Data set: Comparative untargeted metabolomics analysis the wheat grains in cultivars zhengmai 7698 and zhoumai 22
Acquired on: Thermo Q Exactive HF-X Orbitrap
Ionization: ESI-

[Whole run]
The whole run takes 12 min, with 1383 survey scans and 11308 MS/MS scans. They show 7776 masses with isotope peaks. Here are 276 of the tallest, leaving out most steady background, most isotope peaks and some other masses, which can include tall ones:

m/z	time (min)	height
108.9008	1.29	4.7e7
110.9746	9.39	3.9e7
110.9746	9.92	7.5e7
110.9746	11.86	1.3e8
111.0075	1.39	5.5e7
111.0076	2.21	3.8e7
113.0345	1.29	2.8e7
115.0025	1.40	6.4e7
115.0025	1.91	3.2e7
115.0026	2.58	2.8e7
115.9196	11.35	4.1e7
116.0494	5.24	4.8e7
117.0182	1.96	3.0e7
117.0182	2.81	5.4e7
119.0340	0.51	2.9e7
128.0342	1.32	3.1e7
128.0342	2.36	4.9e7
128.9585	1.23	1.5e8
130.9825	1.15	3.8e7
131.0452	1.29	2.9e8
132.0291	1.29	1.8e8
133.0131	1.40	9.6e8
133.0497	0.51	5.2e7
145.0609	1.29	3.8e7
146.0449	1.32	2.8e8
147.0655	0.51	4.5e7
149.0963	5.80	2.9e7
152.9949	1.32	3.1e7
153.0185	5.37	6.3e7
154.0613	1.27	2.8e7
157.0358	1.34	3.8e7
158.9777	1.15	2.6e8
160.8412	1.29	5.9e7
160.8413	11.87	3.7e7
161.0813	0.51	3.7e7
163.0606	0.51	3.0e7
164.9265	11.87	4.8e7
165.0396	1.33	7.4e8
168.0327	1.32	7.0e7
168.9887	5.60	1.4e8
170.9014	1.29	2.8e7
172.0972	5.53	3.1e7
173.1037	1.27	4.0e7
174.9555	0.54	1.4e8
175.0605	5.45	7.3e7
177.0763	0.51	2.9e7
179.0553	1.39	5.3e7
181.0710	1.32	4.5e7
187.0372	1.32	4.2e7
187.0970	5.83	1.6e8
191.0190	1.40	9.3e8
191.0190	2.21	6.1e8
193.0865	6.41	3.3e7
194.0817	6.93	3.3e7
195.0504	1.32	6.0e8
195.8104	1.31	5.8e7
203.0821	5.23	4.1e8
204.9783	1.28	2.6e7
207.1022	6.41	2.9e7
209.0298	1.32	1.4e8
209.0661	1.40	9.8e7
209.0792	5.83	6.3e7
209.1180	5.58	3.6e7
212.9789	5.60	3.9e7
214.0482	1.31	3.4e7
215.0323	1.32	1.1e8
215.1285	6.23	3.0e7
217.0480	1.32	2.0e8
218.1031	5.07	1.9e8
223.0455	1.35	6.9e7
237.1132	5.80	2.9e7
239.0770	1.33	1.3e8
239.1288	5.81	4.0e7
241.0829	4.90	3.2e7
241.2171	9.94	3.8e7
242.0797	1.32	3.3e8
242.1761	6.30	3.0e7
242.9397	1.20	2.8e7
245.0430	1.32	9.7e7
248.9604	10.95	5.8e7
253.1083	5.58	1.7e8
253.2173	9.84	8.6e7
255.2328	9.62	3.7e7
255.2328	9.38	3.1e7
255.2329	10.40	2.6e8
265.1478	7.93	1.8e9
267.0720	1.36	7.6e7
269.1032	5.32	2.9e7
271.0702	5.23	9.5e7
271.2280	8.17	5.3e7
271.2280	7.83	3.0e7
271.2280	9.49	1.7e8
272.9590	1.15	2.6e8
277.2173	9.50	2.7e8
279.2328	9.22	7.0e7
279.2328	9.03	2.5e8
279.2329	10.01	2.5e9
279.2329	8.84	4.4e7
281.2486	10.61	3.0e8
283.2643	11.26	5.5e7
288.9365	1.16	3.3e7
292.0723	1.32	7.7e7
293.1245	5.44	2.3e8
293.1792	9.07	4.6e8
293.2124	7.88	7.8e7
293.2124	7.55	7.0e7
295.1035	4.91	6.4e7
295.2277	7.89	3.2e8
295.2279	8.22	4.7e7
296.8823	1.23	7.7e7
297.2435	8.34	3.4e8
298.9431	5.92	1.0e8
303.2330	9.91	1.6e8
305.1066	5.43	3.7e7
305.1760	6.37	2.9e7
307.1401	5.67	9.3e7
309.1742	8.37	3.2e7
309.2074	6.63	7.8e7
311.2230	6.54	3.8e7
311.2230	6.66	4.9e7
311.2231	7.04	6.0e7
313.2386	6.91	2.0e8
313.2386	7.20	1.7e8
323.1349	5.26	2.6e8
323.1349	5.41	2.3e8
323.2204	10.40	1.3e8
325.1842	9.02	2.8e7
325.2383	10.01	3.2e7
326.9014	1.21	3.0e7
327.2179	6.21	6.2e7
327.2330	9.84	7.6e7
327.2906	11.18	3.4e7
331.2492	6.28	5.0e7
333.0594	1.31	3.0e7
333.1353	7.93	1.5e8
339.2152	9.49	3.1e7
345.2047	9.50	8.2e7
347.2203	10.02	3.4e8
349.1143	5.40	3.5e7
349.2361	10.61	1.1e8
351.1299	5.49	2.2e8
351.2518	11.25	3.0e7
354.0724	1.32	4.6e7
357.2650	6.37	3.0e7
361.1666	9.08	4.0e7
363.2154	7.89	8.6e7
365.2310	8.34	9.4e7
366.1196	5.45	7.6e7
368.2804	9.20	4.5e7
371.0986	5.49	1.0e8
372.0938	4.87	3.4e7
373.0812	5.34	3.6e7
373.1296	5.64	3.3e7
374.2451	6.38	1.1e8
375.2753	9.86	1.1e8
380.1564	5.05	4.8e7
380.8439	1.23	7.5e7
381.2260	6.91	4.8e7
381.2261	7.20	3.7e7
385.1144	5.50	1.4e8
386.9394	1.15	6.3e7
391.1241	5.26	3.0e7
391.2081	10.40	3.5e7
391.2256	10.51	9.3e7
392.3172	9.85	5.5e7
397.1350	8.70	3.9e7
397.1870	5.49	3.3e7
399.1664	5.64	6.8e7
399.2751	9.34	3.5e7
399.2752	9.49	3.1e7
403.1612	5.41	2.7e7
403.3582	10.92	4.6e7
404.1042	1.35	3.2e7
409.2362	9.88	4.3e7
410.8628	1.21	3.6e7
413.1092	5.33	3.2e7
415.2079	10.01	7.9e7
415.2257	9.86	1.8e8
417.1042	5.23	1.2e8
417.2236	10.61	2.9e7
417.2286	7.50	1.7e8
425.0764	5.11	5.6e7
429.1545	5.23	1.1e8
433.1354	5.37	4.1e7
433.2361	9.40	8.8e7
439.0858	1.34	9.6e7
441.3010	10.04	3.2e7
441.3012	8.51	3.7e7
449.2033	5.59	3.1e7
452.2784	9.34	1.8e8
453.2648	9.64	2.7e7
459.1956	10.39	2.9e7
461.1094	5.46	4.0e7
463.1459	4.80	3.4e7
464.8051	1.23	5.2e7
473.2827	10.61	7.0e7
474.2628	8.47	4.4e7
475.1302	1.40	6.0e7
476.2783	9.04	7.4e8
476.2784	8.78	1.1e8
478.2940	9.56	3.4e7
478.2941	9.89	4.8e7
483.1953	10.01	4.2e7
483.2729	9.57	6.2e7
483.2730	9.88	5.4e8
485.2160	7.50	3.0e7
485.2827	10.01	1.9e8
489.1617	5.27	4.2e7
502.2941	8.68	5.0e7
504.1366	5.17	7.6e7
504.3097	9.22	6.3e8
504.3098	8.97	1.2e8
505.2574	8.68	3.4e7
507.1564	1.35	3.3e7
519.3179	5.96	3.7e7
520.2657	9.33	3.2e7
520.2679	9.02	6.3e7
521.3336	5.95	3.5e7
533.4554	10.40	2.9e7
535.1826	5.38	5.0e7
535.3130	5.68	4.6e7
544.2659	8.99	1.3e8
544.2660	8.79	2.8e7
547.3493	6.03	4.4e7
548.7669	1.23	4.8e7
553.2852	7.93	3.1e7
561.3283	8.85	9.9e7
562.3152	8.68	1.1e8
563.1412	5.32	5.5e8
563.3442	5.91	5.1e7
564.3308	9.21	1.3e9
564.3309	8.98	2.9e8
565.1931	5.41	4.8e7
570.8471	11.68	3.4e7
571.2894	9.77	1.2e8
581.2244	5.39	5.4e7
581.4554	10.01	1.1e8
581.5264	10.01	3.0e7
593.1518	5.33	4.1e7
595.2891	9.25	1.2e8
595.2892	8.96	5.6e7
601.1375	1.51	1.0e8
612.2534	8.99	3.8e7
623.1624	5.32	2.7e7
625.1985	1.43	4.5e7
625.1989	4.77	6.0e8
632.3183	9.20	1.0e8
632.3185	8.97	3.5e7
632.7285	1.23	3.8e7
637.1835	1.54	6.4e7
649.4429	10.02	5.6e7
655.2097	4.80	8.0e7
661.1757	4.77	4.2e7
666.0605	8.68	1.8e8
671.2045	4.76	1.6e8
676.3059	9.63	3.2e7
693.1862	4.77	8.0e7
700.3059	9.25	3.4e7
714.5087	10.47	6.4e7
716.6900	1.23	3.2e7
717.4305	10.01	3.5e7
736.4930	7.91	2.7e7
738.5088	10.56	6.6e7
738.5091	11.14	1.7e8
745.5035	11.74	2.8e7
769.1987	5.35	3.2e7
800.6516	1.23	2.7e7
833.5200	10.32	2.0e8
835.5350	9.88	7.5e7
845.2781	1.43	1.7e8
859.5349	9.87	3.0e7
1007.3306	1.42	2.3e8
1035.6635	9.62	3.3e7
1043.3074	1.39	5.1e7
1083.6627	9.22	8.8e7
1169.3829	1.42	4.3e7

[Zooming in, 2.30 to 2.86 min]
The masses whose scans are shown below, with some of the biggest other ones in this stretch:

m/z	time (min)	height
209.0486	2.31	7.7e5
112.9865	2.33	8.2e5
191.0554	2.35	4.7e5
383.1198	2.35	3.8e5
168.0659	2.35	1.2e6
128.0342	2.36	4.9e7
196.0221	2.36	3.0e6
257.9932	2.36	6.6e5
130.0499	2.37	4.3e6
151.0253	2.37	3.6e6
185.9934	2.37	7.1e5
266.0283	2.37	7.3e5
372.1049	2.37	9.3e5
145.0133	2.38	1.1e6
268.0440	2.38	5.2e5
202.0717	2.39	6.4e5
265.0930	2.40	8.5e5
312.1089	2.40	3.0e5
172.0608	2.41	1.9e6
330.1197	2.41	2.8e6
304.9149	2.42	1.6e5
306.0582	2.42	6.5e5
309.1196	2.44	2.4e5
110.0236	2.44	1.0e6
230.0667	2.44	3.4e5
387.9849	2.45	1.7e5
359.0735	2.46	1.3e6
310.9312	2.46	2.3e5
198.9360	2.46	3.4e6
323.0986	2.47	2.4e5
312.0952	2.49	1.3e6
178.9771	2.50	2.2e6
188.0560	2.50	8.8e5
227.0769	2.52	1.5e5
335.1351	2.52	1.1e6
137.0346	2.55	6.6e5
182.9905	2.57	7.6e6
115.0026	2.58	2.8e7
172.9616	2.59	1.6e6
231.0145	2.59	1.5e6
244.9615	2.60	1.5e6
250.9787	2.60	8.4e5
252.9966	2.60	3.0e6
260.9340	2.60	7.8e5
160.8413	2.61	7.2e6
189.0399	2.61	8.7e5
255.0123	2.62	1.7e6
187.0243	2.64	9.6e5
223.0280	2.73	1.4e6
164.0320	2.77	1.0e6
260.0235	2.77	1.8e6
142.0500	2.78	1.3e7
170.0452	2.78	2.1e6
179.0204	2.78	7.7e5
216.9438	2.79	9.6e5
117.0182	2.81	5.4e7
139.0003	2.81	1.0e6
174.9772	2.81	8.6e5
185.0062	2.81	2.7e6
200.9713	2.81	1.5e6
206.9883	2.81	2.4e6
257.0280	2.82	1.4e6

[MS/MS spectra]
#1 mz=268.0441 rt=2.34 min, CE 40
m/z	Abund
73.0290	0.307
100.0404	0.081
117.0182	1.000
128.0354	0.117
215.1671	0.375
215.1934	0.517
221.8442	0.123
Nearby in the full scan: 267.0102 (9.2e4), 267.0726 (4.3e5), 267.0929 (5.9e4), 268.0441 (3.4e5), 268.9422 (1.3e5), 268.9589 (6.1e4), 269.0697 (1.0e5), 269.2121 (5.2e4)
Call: No annotation.

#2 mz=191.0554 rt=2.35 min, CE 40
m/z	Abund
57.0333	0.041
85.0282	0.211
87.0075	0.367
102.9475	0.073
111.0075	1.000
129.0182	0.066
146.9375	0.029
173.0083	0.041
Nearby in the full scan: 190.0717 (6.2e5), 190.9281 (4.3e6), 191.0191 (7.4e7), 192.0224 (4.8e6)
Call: Composition C7H11O6-; not identified further. Estimated probability 0.91.
Annotated peaks:
- 57.0333 = C3H5O-
- 85.0282 = C4H5O2-
- 87.0075 = C3H3O3-
- 111.0075 = C5H3O3-
- 129.0182 = C5H5O4- (loss of C2H6O2)

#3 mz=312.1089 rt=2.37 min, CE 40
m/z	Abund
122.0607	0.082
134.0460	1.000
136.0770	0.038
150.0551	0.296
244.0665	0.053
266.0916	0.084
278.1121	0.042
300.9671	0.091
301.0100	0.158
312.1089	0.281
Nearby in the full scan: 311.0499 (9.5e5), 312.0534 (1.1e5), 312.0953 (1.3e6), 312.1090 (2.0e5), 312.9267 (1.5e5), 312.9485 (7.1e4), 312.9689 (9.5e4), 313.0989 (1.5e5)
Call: Composition C14H18NO7-; not identified further. Another ion of the same compound would help confirm this. Estimated probability 0.98.
Annotated peaks:
- 122.0607 = C7H8NO-
- 134.0460 = C4H8NO4-
- 150.0551 = C8H8NO2-
- 312.1089 = C14H18NO7- precursor

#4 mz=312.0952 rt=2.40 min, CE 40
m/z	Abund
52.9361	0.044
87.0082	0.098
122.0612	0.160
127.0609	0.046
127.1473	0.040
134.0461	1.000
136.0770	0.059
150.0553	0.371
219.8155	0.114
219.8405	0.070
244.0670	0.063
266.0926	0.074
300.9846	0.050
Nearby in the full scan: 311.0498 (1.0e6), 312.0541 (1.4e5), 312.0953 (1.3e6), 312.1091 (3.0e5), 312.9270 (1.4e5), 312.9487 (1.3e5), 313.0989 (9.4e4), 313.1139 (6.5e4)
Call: Composition C11H14N5O6-; not identified further. Estimated probability 1.00.
Annotated peaks:
- 87.0082 = C3H3O3-
- 122.0612 = C7H8NO-
- 127.0609 = C4H7N4O-
- 134.0461 = C5H4N5-
- 136.0770 = C8H10NO-
- 150.0553 = C8H8NO2-
- 244.0670 = C7H10N5O5- (loss of C4H4O)

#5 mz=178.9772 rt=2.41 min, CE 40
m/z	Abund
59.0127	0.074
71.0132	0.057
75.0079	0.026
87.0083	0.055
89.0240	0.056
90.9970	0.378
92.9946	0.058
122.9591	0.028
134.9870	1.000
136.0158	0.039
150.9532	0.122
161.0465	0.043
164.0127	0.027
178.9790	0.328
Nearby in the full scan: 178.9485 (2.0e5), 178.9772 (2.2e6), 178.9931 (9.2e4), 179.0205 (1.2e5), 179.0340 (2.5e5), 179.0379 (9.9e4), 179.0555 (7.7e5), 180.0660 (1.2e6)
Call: Precursor loses CO2 to 134.9870.

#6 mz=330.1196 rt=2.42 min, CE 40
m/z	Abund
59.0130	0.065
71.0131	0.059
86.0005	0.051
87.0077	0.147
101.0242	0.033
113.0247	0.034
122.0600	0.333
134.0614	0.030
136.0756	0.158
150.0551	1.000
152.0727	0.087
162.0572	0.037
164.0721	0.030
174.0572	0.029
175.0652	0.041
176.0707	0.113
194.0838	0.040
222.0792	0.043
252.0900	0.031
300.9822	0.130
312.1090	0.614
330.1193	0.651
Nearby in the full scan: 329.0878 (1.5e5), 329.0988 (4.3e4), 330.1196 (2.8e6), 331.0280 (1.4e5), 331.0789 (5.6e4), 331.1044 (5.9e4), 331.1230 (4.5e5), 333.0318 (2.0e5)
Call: C14H20NO8-; most likely C14H21NO8 as [M-H]-. No structure assigned. Estimated probability 0.99. Class: Pyridines and derivatives.
Ranked candidates for C14H21NO8 [M-H]-:
- Pyridoxine + O-Hex, Cc1ncc(COC2OC(CO)C(O)C(O)C2O)c(CO)c1O (26%)
- Cc1ncc(COC2(CO)OC(CO)C(O)C2O)c(CO)c1O (12%)
- Cc1ncc(COCC2OC(O)C(O)C(O)C2O)c(CO)c1O (7%)
- none of these (55%)
Annotated peaks:
- 59.0130 = C2H3O2-
- 71.0131 = C3H3O2-
- 87.0077 = C3H3O3-
- 122.0600 = C7H8NO-
- 136.0756 = C8H10NO-
- 150.0551 = C8H8NO2-
- 176.0707 = C10H10NO2-
- 330.1193 = C14H20NO8- precursor

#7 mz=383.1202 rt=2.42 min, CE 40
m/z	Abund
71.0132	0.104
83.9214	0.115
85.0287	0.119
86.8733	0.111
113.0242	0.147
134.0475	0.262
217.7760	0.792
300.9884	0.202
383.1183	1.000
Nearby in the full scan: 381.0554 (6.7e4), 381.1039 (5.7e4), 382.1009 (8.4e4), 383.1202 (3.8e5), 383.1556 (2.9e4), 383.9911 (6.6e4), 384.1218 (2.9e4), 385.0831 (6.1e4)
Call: Ion formula probably C14H23O12-. This scan alone may not settle the call. Some main peaks are unassigned, so the spectrum may be mixed.

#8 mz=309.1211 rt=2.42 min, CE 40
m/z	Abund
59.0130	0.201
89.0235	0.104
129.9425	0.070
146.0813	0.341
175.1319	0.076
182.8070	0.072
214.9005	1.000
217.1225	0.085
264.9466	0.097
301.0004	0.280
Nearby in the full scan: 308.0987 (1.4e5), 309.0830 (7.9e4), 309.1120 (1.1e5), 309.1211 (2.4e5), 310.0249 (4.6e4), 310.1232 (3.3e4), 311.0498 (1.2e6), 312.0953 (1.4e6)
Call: Unassigned.

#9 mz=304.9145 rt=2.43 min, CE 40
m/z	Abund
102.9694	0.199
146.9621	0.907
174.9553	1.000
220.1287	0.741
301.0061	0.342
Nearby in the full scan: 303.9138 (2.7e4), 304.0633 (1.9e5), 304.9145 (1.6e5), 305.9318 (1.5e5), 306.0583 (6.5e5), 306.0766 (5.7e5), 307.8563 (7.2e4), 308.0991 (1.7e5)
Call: Likely inorganic or metal-containing ion. Estimated probability 0.65.

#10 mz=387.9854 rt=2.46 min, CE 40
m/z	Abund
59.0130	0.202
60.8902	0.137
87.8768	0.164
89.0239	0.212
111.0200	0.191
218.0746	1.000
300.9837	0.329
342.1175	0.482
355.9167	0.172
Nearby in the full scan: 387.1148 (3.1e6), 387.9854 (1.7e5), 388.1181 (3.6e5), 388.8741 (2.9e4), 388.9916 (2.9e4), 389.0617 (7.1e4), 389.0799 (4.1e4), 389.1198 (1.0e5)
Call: No confident match or formula. The spectrum may be mixed.

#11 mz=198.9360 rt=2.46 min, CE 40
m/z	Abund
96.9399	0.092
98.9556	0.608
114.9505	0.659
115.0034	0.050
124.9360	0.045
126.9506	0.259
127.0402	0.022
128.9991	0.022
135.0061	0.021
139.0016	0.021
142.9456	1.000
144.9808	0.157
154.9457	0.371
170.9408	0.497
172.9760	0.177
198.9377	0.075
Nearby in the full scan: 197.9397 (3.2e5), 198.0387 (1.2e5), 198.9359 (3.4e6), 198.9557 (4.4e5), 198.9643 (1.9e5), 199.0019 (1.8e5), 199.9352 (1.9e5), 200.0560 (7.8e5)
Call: Likely inorganic or metal-containing ion. Estimated probability 0.80.

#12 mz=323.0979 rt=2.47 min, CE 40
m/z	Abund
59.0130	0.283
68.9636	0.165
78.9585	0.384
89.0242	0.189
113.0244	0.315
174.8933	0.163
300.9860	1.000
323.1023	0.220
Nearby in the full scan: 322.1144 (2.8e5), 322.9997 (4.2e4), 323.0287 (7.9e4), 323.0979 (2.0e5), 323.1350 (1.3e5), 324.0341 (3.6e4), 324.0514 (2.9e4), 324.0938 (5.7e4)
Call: Ion formula probably C12H19O10-. This scan alone may not settle the call. Some main peaks are unassigned, so the spectrum may be mixed. The spectrum may be mixed.

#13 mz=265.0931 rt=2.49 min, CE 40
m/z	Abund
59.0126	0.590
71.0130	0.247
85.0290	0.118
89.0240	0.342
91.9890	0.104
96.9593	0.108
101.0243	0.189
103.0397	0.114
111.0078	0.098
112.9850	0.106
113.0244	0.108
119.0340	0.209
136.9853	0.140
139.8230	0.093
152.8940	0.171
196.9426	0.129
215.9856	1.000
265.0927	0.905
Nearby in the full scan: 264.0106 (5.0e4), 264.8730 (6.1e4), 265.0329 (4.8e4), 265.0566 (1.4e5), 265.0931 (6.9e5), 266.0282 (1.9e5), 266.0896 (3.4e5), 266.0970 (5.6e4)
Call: C10H17O8-; most likely C10H18O8 as [M-H]-. No structure assigned. Estimated probability 0.72.
Ranked candidates for C10H18O8 [M-H]-:
- OCC1OC(OC2C(O)C2CO)C(O)C(O)C1O (14%)
- O=CCC(O)COC1OC(CO)C(O)C(O)C1O (10%)
- CC(C)(OC1OC(CO)C(O)C(O)C1O)C(=O)O (4%)
- CC(CC(=O)O)OC1OC(CO)C(O)C(O)C1O (in silico) (3%)
- none of these (69%)
Annotated peaks:
- 59.0126 = C2H3O2-
- 71.0130 = C3H3O2-
- 85.0290 = C4H5O2-
- 89.0240 = C3H5O3-
- 101.0243 = C4H5O3-
- 103.0397 = C4H7O3-
- 111.0078 = C5H3O3-
- 113.0244 = C5H5O3-
- 119.0340 = C4H7O4-
- 265.0927 = C10H17O8- precursor

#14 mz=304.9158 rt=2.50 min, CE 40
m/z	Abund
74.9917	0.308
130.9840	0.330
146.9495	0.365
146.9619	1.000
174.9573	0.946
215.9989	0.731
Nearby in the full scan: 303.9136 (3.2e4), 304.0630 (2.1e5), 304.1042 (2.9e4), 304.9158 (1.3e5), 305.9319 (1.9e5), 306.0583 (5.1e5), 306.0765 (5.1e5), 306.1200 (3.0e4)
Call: Likely inorganic or metal-containing ion. Estimated probability 0.65.

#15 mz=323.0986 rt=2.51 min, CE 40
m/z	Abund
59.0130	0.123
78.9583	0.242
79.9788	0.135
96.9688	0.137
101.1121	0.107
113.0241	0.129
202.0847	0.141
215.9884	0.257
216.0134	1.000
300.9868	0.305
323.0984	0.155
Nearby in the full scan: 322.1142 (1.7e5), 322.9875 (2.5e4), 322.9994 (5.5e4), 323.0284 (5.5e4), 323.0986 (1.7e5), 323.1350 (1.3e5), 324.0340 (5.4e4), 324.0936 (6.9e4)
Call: Ion formula probably C12H19O10-. This scan alone may not settle the call. The spectrum may be mixed.

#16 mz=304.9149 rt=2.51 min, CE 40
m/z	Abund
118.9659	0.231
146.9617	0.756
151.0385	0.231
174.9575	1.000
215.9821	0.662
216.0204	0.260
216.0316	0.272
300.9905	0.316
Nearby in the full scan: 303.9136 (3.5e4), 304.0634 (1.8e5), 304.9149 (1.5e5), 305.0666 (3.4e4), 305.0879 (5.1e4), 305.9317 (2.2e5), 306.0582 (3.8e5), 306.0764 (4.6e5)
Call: Likely inorganic or metal-containing ion. This scan alone may not settle the call. Estimated probability 0.78.

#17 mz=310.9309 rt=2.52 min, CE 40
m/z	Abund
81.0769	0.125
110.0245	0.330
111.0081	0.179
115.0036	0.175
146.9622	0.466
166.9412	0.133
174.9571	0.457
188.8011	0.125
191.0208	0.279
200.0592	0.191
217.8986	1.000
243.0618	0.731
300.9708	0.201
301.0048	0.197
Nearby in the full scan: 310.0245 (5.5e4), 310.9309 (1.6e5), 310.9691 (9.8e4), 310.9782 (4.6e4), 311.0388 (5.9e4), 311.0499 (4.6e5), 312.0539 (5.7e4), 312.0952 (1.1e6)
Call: Likely inorganic or metal-containing ion. This scan alone may not settle the call. Estimated probability 0.78. The spectrum may be mixed.

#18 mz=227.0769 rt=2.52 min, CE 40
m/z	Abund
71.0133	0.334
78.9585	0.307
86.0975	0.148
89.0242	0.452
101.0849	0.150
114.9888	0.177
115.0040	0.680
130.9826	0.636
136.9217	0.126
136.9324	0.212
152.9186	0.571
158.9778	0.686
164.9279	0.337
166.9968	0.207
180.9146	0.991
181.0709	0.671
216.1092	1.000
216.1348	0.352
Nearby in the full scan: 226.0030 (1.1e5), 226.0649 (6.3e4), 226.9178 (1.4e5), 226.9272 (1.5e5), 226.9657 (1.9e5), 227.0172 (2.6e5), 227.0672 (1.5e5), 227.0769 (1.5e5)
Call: Composition C7H15O8-; not identified further. Some main peaks are unassigned, so the spectrum may be mixed. The spectrum may be mixed.

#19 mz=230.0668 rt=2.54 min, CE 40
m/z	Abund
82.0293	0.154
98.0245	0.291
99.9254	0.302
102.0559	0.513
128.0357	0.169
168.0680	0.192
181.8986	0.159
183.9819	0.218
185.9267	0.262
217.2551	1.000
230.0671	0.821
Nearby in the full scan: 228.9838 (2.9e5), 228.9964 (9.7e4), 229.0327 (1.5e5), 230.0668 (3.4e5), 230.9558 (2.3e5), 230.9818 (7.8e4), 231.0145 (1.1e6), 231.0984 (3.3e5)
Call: Ion formula probably C9H12NO6-. This scan alone may not settle the call.

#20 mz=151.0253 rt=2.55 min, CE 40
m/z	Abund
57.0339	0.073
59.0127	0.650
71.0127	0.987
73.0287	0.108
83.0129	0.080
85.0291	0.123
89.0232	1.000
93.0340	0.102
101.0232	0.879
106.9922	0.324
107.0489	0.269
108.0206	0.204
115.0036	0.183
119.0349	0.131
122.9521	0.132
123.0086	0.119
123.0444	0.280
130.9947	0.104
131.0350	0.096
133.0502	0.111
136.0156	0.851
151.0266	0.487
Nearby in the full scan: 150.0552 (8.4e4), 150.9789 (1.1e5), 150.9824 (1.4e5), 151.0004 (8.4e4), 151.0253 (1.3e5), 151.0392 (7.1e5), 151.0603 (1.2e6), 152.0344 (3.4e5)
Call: Unassigned. The spectrum may be mixed.

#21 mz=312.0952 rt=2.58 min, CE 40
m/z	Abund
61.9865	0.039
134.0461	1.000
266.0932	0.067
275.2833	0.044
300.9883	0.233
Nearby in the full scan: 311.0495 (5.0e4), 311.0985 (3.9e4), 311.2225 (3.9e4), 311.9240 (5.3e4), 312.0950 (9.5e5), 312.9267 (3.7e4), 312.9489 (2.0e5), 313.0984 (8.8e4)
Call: Composition C11H14N5O6-; not identified further. Estimated probability 0.99.
Annotated peaks:
- 134.0461 = C5H4N5-

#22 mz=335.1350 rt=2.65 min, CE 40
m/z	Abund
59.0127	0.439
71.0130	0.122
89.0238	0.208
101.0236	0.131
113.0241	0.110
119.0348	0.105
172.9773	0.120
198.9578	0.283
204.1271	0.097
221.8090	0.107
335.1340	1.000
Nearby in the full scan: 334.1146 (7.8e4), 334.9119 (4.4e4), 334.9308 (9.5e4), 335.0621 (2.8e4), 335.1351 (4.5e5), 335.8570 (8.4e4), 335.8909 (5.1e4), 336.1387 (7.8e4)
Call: Composition C14H23O9-; not identified further. Estimated probability 1.00.
Annotated peaks:
- 59.0127 = C2H3O2-
- 71.0130 = C3H3O2-
- 89.0238 = C3H5O3-
- 101.0236 = C4H5O3-
- 113.0241 = C5H5O3-
- 119.0348 = C4H7O4-
- 335.1340 = C14H23O9- precursor

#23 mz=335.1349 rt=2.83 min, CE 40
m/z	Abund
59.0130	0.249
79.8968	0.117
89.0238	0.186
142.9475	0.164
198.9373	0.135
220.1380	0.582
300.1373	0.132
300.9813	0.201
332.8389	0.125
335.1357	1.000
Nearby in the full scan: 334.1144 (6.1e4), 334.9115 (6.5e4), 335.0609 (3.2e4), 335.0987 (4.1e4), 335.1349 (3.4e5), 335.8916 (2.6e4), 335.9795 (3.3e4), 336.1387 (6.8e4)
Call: Not annotated.

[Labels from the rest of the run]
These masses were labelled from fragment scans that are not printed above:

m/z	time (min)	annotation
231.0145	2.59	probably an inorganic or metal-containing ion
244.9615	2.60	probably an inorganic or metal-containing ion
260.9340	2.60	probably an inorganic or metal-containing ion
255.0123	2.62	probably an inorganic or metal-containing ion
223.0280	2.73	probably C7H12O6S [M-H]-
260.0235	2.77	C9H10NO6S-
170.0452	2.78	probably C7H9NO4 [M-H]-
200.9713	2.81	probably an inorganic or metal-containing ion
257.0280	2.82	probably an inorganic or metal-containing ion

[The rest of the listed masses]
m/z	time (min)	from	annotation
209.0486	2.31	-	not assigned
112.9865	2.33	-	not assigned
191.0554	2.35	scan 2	C7H11O6-
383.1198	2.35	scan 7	tentatively C14H23O12- (the spectrum may be mixed)
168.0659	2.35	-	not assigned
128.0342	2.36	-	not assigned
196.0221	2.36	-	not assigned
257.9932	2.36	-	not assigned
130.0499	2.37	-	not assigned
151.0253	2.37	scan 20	not assigned
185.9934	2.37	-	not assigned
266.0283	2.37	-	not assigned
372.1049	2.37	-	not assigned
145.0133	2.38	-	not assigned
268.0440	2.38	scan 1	not assigned
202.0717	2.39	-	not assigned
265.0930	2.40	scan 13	probably C10H18O8 [M-H]-
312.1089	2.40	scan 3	probably C14H18NO7-
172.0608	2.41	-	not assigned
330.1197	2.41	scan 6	probably C14H21NO8 [M-H]-
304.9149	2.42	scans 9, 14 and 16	probably an inorganic or metal-containing ion
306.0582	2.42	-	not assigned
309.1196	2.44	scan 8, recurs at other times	not assigned (perhaps background, or a peak's tail)
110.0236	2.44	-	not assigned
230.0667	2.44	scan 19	tentatively C9H12NO6-
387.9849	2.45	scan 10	not assigned
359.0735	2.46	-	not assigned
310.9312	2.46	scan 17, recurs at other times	probably an inorganic or metal-containing ion (perhaps background, or a peak's tail)
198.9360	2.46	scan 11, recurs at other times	probably an inorganic or metal-containing ion (perhaps background, or a peak's tail)
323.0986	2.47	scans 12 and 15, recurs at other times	tentatively C12H19O10- (the spectrum may be mixed) (perhaps background, or a peak's tail)
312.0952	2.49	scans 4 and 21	C11H14N5O6-
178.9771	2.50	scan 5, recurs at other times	not assigned (perhaps background, or a peak's tail)
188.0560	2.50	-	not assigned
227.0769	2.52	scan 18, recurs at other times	probably C7H15O8- (the spectrum may be mixed) (perhaps background, or a peak's tail)
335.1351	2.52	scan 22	C14H23O9-
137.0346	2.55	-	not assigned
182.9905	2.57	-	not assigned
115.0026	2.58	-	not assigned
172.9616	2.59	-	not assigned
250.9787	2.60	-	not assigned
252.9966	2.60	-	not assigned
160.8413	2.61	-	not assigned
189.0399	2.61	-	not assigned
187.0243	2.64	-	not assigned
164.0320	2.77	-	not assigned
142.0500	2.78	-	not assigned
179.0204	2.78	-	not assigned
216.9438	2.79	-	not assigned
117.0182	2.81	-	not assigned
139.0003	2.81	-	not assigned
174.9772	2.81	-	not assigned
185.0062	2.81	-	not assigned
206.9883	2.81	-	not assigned